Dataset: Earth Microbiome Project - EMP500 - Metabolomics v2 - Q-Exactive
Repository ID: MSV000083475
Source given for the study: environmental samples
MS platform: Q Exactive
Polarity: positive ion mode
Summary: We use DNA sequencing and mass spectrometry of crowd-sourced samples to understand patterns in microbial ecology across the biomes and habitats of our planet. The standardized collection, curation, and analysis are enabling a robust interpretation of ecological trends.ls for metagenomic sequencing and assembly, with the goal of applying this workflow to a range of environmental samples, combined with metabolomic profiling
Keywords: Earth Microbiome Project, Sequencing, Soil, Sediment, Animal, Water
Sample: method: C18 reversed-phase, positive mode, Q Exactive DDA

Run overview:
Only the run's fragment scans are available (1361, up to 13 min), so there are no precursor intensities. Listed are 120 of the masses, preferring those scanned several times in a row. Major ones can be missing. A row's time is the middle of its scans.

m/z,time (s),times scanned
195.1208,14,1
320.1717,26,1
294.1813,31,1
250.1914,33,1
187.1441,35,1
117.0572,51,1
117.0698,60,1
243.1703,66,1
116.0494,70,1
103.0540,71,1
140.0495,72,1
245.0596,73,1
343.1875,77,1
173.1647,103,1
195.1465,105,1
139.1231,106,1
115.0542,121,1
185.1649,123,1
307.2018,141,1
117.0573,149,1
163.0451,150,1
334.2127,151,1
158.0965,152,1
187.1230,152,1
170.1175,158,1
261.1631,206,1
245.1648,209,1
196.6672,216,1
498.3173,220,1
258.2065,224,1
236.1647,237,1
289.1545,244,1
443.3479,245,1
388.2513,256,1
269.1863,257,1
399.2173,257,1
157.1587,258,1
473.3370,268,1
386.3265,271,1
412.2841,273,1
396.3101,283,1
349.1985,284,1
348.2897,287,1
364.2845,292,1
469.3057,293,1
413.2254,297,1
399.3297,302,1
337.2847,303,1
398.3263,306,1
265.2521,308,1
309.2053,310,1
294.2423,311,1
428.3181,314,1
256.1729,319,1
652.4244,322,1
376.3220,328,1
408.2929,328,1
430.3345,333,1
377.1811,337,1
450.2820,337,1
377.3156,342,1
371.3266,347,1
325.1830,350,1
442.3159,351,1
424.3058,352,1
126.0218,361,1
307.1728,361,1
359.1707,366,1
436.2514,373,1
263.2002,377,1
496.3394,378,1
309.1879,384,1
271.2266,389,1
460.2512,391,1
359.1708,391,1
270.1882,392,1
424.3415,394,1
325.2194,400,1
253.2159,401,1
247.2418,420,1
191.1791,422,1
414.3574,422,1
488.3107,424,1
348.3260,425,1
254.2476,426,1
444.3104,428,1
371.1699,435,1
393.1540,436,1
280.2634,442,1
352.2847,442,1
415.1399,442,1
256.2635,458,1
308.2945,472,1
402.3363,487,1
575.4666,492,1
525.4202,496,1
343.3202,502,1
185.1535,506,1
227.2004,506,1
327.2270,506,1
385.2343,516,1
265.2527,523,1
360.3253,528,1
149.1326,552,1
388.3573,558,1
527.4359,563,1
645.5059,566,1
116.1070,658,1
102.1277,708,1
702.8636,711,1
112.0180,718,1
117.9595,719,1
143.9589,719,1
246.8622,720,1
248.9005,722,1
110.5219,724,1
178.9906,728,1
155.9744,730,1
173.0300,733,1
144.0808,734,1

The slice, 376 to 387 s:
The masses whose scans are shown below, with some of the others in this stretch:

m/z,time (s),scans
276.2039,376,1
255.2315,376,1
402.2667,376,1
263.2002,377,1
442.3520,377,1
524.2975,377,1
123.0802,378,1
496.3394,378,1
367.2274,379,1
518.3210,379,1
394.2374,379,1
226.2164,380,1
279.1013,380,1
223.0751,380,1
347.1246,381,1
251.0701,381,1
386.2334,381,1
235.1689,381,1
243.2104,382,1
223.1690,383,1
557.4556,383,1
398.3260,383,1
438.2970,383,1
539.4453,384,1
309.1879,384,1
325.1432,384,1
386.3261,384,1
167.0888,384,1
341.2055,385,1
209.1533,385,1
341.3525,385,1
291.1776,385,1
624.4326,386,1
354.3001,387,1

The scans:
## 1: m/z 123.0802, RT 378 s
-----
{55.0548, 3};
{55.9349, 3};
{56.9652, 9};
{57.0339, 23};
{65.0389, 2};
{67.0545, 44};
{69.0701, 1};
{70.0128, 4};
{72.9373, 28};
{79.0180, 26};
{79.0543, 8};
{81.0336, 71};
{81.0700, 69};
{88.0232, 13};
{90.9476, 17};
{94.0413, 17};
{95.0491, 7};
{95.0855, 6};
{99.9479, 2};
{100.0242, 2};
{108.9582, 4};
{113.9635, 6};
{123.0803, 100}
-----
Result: The ion is C8H11O+. (p = 1.00).
Annotated peaks:
m/z 57.0339 C3H5O+
m/z 67.0545 C5H7+
m/z 79.0180 C5H3O+
m/z 79.0543 C6H7+
m/z 81.0336 C5H5O+
m/z 81.0700 C6H9+
m/z 94.0413 C6H6O+•
m/z 95.0491 C6H7O+
m/z 95.0855 C7H11+
m/z 123.0803 C8H11O+ precursor

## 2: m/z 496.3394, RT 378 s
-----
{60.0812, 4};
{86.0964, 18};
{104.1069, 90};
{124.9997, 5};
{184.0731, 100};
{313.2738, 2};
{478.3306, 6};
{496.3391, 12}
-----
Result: Level 3: LPC 16:0 | C24H50NO7P | [M+H]+. The spectrum gives chain length, not branching or attachment site.
Annotated peaks:
m/z 60.0812 C3H10N+
m/z 86.0964 C5H12N+
m/z 104.1069 C5H14NO+
m/z 124.9997 C2H6O4P+
m/z 184.0731 C5H15NO4P+
m/z 478.3306 C24H49NO6P+
m/z 496.3391 C24H51NO7P+ precursor

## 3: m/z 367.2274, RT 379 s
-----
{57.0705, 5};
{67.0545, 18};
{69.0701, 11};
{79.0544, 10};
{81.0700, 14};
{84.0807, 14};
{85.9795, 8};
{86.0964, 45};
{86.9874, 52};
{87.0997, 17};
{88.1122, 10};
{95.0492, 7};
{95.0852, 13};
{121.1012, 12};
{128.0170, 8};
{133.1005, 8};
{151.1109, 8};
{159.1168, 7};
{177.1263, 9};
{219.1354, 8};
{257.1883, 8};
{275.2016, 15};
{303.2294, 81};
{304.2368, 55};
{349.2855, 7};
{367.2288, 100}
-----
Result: Small ions: 159.1168 C12H15+, 121.1012 C9H13+, 95.0852 C7H11+, 95.0492 C6H7O+, 88.1122 C5H14N+, 86.0964 C5H12N+, 84.0807 C5H10N+, 81.0700 C6H9+, 79.0544 C6H7+, 69.0701 C5H9+, 67.0545 C5H7+. Often a marker: 86.0964 (leucine or isoleucine immonium), 84.0807 (lysine or pipecolate immonium); isomers are possible.

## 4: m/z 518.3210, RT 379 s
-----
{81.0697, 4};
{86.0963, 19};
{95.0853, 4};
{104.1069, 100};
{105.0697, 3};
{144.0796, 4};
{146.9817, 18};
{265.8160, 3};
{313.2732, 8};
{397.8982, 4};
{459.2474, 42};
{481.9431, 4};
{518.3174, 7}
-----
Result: Comes out with scan 2, and together they fit one molecule, C24H50NO7P, as [M+H]+ there and [M+Na]+ here. [M+Na]+ of LPC 16:0, C24H50NO7P; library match, given at the level the spectrum supports. The spectrum gives chain length, not branching or attachment site. Class: lysophosphatidylcholine.
Annotated peaks:
m/z 81.0697 C6H9+
m/z 86.0963 C5H12N+
m/z 95.0853 C7H11+
m/z 104.1069 C5H14NO+
m/z 146.9817 C2H5NaO4P+
m/z 313.2732 C19H37O3+
m/z 459.2474 C21H41NaO7P+
m/z 518.3174 C24H50NNaO7P+ precursor

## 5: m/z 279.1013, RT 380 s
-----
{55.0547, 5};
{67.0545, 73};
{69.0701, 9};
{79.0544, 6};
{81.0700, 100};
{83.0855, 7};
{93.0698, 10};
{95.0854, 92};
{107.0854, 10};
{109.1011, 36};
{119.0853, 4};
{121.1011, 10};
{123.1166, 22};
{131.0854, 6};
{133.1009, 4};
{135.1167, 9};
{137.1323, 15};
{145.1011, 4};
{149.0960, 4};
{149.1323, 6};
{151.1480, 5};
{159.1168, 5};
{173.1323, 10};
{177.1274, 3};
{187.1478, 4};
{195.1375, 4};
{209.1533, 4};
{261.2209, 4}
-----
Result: Ion formula probably C18H15O3+. (p = 0.76).
Annotated peaks:
m/z 55.0547 C4H7+
m/z 67.0545 C5H7+
m/z 79.0544 C6H7+
m/z 81.0700 C6H9+
m/z 93.0698 C7H9+
m/z 131.0854 C10H11+

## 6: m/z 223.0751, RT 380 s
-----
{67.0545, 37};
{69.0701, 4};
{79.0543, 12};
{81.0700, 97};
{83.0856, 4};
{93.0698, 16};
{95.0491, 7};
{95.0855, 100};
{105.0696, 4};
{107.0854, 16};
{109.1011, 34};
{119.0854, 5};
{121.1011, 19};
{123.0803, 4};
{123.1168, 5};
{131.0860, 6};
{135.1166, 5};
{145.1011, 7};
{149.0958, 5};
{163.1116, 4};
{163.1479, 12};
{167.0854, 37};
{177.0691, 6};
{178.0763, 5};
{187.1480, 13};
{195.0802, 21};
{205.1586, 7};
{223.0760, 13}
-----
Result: Ion formula probably C15H11O2+.

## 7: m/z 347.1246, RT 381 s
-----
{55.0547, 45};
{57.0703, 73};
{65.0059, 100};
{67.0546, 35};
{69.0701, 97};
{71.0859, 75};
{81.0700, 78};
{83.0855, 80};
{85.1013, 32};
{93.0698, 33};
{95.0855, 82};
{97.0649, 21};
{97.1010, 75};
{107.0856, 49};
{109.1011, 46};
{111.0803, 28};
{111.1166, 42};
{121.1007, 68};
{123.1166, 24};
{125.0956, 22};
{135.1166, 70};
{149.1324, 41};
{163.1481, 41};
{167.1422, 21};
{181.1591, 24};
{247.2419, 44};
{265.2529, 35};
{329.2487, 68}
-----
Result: Small ions: 163.1481 C12H19+, 149.1324 C11H17+, 135.1166 C10H15+, 125.0956 C8H13O+, 123.1166 C9H15+, 121.1007 C9H13+, 111.1166 C8H15+, 111.0803 C7H11O+, 109.1011 C8H13+, 107.0856 C8H11+, 97.1010 C7H13+, 97.0649 C6H9O+, 95.0855 C7H11+, 93.0698 C7H9+, 85.1013 C6H13+, 83.0855 C6H11+, 81.0700 C6H9+, 71.0859 C5H11+, 69.0701 C5H9+, 67.0546 C5H7+, 57.0703 C4H9+, 55.0547 C4H7+.

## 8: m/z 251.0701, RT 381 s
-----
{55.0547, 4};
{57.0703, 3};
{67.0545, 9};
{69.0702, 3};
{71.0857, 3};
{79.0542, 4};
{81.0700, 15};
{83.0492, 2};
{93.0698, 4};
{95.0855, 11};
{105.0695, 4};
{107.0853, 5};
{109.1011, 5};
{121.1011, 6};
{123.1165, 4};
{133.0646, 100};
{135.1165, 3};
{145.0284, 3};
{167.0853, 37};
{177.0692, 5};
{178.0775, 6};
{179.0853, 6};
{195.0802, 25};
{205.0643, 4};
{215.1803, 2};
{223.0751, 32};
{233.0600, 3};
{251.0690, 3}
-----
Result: The ion is C16H11O3+.

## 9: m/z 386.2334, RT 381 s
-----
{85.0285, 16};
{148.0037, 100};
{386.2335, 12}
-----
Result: [M+Na]+ of C18H37NO4S; probably Tau-C16:0, CCCCCCCCCCCCCCCC(=O)NCCS(=O)(=O)O or a near isomer. (p = 0.74). Likely class: Fatty Acyls.
Structure candidates for C18H37NO4S [M+Na]+, most likely first:
Tau-C16:0, CCCCCCCCCCCCCCCC(=O)NCCS(=O)(=O)O 0.23
none of these 0.77
Annotated peaks:
m/z 85.0285 C4H5O2+
m/z 386.2335 C18H37NNaO4S+ precursor

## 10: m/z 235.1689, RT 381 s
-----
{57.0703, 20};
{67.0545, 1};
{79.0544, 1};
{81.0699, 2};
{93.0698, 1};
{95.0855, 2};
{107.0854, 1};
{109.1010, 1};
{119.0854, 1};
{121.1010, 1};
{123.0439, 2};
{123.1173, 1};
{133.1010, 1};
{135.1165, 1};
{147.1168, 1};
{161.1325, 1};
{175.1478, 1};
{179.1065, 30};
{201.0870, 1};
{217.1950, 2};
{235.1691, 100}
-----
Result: [M+H]+ of C15H22O2, probably 3,5-Ditert-butyl-4-hydroxybenzaldehyde, CC(C)(C)c1cc(C=O)cc(C(C)(C)C)c1O. (p = 0.86).
Structure candidates for C15H22O2 [M+H]+, most likely first:
3,5-Ditert-butyl-4-hydroxybenzaldehyde, CC(C)(C)c1cc(C=O)cc(C(C)(C)C)c1O 0.86
3,5-Di-tert-butylsalicylaldehyde, CC(C)(C)c1cc(C=O)c(O)c(C(C)(C)C)c1 0.06
none of these 0.08
Annotated peaks:
m/z 57.0703 C4H9+ (piece *C(C)(C)C)
m/z 67.0545 C5H7+
m/z 81.0699 C6H9+
m/z 93.0698 C7H9+
m/z 95.0855 C7H11+
m/z 121.1010 C9H13+
m/z 123.0439 C7H7O2+
m/z 179.1065 C11H15O2+ (piece *c1cc(C=O)cc(C(C)(C)C)c1O)
m/z 235.1691 C15H23O2+ precursor

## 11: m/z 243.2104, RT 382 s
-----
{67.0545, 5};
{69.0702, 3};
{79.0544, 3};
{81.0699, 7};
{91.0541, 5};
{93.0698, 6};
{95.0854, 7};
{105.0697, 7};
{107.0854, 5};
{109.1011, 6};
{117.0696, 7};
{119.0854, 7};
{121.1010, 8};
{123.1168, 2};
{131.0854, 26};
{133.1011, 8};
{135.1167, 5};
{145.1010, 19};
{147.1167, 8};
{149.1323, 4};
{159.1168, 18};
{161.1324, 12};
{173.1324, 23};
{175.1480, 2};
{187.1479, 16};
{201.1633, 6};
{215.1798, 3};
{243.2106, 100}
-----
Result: The ion is C18H27+. (p = 1.00).
Structure candidates for C18H28O [M+H-H2O]+, most likely first:
CCC=CCC=CCC=CC=CC(O)CC=CCC (in silico) 0.04
CCC=CCC=CC=CC(O)CC=CCC=CCC (in silico) 0.03
CCC=CCC=CCC=CCC=CC=CC(O)CC (in silico) 0.03
none of these 0.90
Annotated peaks:
m/z 67.0545 C5H7+
m/z 69.0702 C5H9+
m/z 79.0544 C6H7+
m/z 81.0699 C6H9+
m/z 91.0541 C7H7+
m/z 93.0698 C7H9+
m/z 95.0854 C7H11+
m/z 105.0697 C8H9+
m/z 107.0854 C8H11+
m/z 109.1011 C8H13+
m/z 117.0696 C9H9+
m/z 119.0854 C9H11+
m/z 121.1010 C9H13+
m/z 123.1168 C9H15+
m/z 131.0854 C10H11+
m/z 133.1011 C10H13+
m/z 135.1167 C10H15+
m/z 145.1010 C11H13+
m/z 147.1167 C11H15+
m/z 149.1323 C11H17+
m/z 159.1168 C12H15+
m/z 161.1324 C12H17+
m/z 173.1324 C13H17+
m/z 175.1480 C13H19+
m/z 187.1479 C14H19+
m/z 201.1633 C15H21+
m/z 215.1798 C16H23+
m/z 243.2106 C18H27+ precursor

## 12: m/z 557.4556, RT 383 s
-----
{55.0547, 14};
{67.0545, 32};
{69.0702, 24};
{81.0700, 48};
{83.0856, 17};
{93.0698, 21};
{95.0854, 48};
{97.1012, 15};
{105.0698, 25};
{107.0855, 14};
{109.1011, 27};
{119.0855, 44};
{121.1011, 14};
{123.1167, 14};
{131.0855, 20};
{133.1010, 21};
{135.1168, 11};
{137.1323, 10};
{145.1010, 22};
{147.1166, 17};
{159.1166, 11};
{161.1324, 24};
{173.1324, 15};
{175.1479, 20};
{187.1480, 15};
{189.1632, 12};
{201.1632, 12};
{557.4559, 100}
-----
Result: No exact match. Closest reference: DG 36:6 ([M+H]+ 613.4827), shifted by -56.0262 (-C3H4O). Likely C36H60O4, observed as [M+H]+.
Annotated peaks:
m/z 55.0547 C4H7+
m/z 67.0545 C5H7+
m/z 69.0702 C5H9+
m/z 81.0700 C6H9+
m/z 83.0856 C6H11+
m/z 93.0698 C7H9+
m/z 95.0854 C7H11+
m/z 97.1012 C7H13+
m/z 105.0698 C8H9+
m/z 107.0855 C8H11+
m/z 109.1011 C8H13+
m/z 119.0855 C9H11+
m/z 121.1011 C9H13+
m/z 123.1167 C9H15+
m/z 131.0855 C10H11+
m/z 133.1010 C10H13+
m/z 135.1168 C10H15+
m/z 137.1323 C10H17+
m/z 145.1010 C11H13+
m/z 147.1166 C11H15+
m/z 159.1166 C12H15+
m/z 161.1324 C12H17+
m/z 173.1324 C13H17+
m/z 175.1479 C13H19+
m/z 187.1480 C14H19+
m/z 189.1632 C14H21+
m/z 201.1632 C15H21+
m/z 557.4559 C36H61O4+ precursor

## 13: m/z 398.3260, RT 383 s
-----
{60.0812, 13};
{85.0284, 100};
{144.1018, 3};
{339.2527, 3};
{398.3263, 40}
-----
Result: The ion is C23H44NO4+. (p = 1.00). Likely class: Fatty Acyls.
Annotated peaks:
m/z 60.0812 C3H10N+
m/z 85.0284 C4H5O2+
m/z 398.3263 C23H44NO4+ precursor

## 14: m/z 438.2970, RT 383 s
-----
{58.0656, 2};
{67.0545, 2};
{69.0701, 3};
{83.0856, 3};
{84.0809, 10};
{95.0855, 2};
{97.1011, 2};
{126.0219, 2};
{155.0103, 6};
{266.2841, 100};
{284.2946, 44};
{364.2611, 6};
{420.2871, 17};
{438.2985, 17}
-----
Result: [M+H]+ of LPE O-16:1, C21H44NO6P; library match, given at the level the spectrum supports. Class: ether lysophosphatidylethanolamine.
Annotated peaks:
m/z 83.0856 C6H11+
m/z 84.0809 C5H10N+
m/z 95.0855 C7H11+
m/z 97.1011 C7H13+
m/z 155.0103 C3H8O5P+
m/z 266.2841 C18H36N+
m/z 284.2946 C18H38NO+
m/z 364.2611 C18H39NO4P+
m/z 420.2871 C21H43NO5P+
m/z 438.2985 C21H45NO6P+ precursor

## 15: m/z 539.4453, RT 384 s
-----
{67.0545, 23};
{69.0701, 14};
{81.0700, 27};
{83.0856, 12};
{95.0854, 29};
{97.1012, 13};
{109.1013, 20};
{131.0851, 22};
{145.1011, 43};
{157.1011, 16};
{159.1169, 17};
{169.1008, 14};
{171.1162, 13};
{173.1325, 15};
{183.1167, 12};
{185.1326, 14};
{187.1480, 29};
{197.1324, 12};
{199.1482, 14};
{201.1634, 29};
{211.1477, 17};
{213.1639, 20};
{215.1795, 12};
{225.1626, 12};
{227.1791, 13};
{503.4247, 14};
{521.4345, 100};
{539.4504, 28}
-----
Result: Comes out with scan 12, and together they fit one molecule, C36H60O4, as [M+H]+ there and [M+H-H2O]+ here. The ion is then C36H59O3+.
Annotated peaks:
m/z 67.0545 C5H7+
m/z 69.0701 C5H9+
m/z 81.0700 C6H9+
m/z 83.0856 C6H11+
m/z 95.0854 C7H11+
m/z 97.1012 C7H13+
m/z 109.1013 C8H13+
m/z 131.0851 C10H11+
m/z 145.1011 C11H13+
m/z 157.1011 C12H13+
m/z 159.1169 C12H15+
m/z 169.1008 C13H13+
m/z 171.1162 C13H15+
m/z 173.1325 C13H17+
m/z 183.1167 C14H15+
m/z 185.1326 C14H17+
m/z 187.1480 C14H19+
m/z 197.1324 C15H17+
m/z 199.1482 C15H19+
m/z 201.1634 C15H21+
m/z 211.1477 C16H19+
m/z 213.1639 C16H21+
m/z 215.1795 C16H23+
m/z 227.1791 C17H23+
m/z 503.4247 C36H55O+
m/z 521.4345 C36H57O2+
m/z 539.4504 C36H59O3+ precursor

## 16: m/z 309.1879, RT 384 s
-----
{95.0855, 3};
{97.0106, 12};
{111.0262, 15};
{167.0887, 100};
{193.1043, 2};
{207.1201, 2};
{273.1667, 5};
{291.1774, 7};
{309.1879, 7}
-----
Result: Ion formula probably C18H29O2S+. (p = 0.69).
Annotated peaks:
m/z 97.0106 C5H5S+
m/z 111.0262 C6H7S+
m/z 167.0887 C10H15S+
m/z 273.1667 C18H25S+
m/z 291.1774 C18H27OS+
m/z 309.1879 C18H29O2S+ precursor

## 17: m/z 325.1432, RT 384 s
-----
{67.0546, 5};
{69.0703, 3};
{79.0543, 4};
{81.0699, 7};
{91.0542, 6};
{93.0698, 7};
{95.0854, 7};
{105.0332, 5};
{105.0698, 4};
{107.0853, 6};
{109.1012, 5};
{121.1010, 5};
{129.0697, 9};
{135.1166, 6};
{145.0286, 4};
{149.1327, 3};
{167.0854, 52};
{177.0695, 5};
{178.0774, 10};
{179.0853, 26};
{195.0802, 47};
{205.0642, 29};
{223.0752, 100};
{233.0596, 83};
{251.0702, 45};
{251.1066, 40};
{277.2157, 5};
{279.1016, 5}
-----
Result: Likely formula C20H20O4 ([M+H]+, ion C20H21O4+). (p = 0.95).
Structure candidates for C20H20O4 [M+H]+, most likely first:
diethyl (E)-2,3-diphenylbut-2-enedioate, CCOC(=O)C(=C(C(=O)OCC)c1ccccc1)c1ccccc1 0.34
none of these 0.66
Annotated peaks:
m/z 67.0546 C5H7+
m/z 81.0699 C6H9+
m/z 91.0542 C7H7+
m/z 93.0698 C7H9+
m/z 95.0854 C7H11+
m/z 105.0332 C7H5O+
m/z 107.0853 C8H11+
m/z 109.1012 C8H13+
m/z 121.1010 C9H13+
m/z 129.0697 C10H9+
m/z 135.1166 C10H15+
m/z 167.0854 C13H11+
m/z 177.0695 C14H9+
m/z 179.0853 C14H11+
m/z 195.0802 C14H11O+
m/z 205.0642 C15H9O+
m/z 223.0752 C15H11O2+
m/z 251.0702 C16H11O3+
m/z 251.1066 C17H15O2+
m/z 279.1016 C18H15O3+

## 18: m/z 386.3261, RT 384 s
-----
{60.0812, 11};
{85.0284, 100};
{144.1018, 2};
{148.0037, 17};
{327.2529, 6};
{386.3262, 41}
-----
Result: CAR 15:0, C22H43NO4, [M+H]+; acylcarnitine by its class-specific fragments.
Annotated peaks:
m/z 60.0812 C3H10N+
m/z 85.0284 C4H5O2+
m/z 327.2529 C19H35O4+
m/z 386.3262 C22H44NO4+ precursor

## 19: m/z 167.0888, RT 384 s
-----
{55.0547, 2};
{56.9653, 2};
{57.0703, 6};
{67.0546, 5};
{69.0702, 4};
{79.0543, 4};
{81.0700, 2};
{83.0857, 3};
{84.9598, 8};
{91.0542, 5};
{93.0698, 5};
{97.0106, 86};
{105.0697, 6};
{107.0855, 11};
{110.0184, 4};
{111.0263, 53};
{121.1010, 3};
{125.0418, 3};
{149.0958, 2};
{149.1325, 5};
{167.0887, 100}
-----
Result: The ion is C10H15S+. (p = 0.98).
Structure candidates for C10H16OS [M+H-H2O]+, most likely first:
(5-pentylthiophen-2-yl)methanol, CCCCCc1ccc(CO)s1 0.25
3-methyl-1-thiophen-2-ylpentan-1-ol, CCC(C)CC(O)c1cccs1 0.05
none of these 0.70
Annotated peaks:
m/z 57.0703 C4H9+
m/z 67.0546 C5H7+
m/z 69.0702 C5H9+
m/z 79.0543 C6H7+
m/z 91.0542 C7H7+
m/z 93.0698 C7H9+
m/z 97.0106 C5H5S+
m/z 105.0697 C8H9+
m/z 107.0855 C8H11+
m/z 111.0263 C6H7S+
m/z 167.0887 C10H15S+ precursor

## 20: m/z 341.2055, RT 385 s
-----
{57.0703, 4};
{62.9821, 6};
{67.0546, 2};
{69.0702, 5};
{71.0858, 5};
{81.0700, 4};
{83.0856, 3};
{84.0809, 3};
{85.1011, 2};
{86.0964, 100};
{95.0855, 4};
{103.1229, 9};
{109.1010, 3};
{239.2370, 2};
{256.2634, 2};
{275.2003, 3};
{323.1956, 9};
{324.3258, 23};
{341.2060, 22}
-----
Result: Small ions: 103.1229 C5H15N2+, 86.0964 C5H12N+. Often a marker: 86.0964 (leucine or isoleucine immonium); isomers are possible.

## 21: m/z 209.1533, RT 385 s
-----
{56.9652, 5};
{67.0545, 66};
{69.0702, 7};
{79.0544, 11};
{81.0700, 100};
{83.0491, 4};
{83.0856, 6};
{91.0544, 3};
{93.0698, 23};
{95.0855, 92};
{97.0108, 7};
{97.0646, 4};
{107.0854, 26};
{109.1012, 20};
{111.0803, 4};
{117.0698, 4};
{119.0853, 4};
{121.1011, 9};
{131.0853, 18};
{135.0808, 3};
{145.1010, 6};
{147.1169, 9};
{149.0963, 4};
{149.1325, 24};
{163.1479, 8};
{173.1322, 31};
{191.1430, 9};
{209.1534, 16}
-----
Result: The ion is C13H21O2+. (p = 1.00).
Annotated peaks:
m/z 67.0545 C5H7+
m/z 69.0702 C5H9+
m/z 79.0544 C6H7+
m/z 81.0700 C6H9+
m/z 83.0491 C5H7O+
m/z 83.0856 C6H11+
m/z 93.0698 C7H9+
m/z 95.0855 C7H11+
m/z 107.0854 C8H11+
m/z 109.1012 C8H13+
m/z 121.1011 C9H13+
m/z 131.0853 C10H11+
m/z 145.1010 C11H13+
m/z 147.1169 C11H15+
m/z 149.1325 C11H17+
m/z 163.1479 C12H19+
m/z 173.1322 C13H17+
m/z 191.1430 C13H19O+
m/z 209.1534 C13H21O2+ precursor

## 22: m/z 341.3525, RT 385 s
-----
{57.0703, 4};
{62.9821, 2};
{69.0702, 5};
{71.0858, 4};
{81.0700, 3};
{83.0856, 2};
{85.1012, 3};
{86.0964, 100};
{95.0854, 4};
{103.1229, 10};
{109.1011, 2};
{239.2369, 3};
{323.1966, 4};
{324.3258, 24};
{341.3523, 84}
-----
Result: Likely formula C21H44N2O ([M+H]+, ion C21H45N2O+). (p = 0.98). Likely class: Fatty Acyls.
Structure candidates for C21H44N2O [M+H]+, most likely first:
N-(5-aminopentyl)hexadecanamide, CCCCCCCCCCCCCCCC(=O)NCCCCCN (in silico) 0.11
none of these 0.89
Annotated peaks:
m/z 57.0703 C4H9+
m/z 69.0702 C5H9+
m/z 86.0964 C5H12N+
m/z 103.1229 C5H15N2+
m/z 324.3258 C21H42NO+
m/z 341.3523 C21H45N2O+ precursor

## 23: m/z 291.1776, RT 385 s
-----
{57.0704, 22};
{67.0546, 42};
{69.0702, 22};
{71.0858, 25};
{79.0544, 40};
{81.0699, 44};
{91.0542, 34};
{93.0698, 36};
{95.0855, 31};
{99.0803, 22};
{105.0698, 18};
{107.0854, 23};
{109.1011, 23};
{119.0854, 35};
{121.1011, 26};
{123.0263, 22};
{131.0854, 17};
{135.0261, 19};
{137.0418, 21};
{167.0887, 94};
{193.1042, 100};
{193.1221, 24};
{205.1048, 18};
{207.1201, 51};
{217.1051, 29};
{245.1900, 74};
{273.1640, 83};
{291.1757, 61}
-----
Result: Small ions: 131.0854 C10H11+, 121.1011 C9H13+, 119.0854 C9H11+, 109.1011 C8H13+, 107.0854 C8H11+, 105.0698 C8H9+, 99.0803 C6H11O+, 95.0855 C7H11+, 93.0698 C7H9+, 91.0542 C7H7+, 81.0699 C6H9+, 79.0544 C6H7+, 71.0858 C5H11+, 69.0702 C5H9+, 67.0546 C5H7+, 57.0704 C4H9+. Often a marker: 91.0542 (benzyl or tropylium); isomers are possible.

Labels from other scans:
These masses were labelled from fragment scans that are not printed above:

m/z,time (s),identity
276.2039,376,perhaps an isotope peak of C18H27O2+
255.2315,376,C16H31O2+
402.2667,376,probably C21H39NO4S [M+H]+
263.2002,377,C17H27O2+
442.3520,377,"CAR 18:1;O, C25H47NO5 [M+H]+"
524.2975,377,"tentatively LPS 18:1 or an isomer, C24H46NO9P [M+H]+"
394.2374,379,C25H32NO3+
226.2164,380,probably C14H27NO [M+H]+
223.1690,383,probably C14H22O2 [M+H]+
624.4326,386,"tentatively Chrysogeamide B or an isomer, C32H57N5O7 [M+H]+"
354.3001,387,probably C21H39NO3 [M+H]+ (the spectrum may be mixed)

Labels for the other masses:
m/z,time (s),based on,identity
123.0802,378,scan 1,C8H11O+
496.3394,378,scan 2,"LPC 16:0, C24H50NO7P [M+H]+"
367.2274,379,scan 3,unknown
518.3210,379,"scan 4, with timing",probably [M+Na]+ of the molecule that gives 496.3394 (LPC 16:0)
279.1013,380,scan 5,tentatively C18H15O3+
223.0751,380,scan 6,tentatively C15H11O2+
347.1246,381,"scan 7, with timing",probably [M+Na]+ of the molecule that gives 325.1432 (C20H20O4)
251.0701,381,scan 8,probably C16H11O3+
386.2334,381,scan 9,"likely Tau-C16:0 or an isomer, C18H37NO4S [M+Na]+"
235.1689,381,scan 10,"likely 3,5-Ditert-butyl-4-hydroxybenzaldehyde, C15H22O2 [M+H]+, usually a lab contaminant"
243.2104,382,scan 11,C18H27+
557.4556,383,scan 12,probably C36H60O4 [M+H]+
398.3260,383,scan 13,C23H44NO4+
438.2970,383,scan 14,"putatively LPE O-16:1, C21H44NO6P [M+H]+"
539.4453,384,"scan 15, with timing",probably [M+H-H2O]+ of the molecule that gives 557.4556 (C36H60O4)
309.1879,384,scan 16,tentatively C18H29O2S+
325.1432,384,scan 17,probably C20H20O4 [M+H]+
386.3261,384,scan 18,"CAR 15:0, C22H43NO4 [M+H]+"
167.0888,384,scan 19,C10H15S+
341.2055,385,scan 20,unknown
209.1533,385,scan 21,C13H21O2+
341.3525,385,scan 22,probably C21H44N2O [M+H]+
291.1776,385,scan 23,unknown

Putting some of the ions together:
- At 378 s, 2 masses probably come from one molecule, LPC 16:0 (C24H50NO7P): 496.3394 [M+H]+ and 518.3210 [M+Na]+.
- At 383 s, 2 masses probably come from one molecule, C36H60O4: 557.4556 [M+H]+ and 539.4453 [M+H-H2O]+.
- At 384 s, 2 masses probably come from one molecule, C20H20O4: 325.1432 [M+H]+ and 347.1246 [M+Na]+.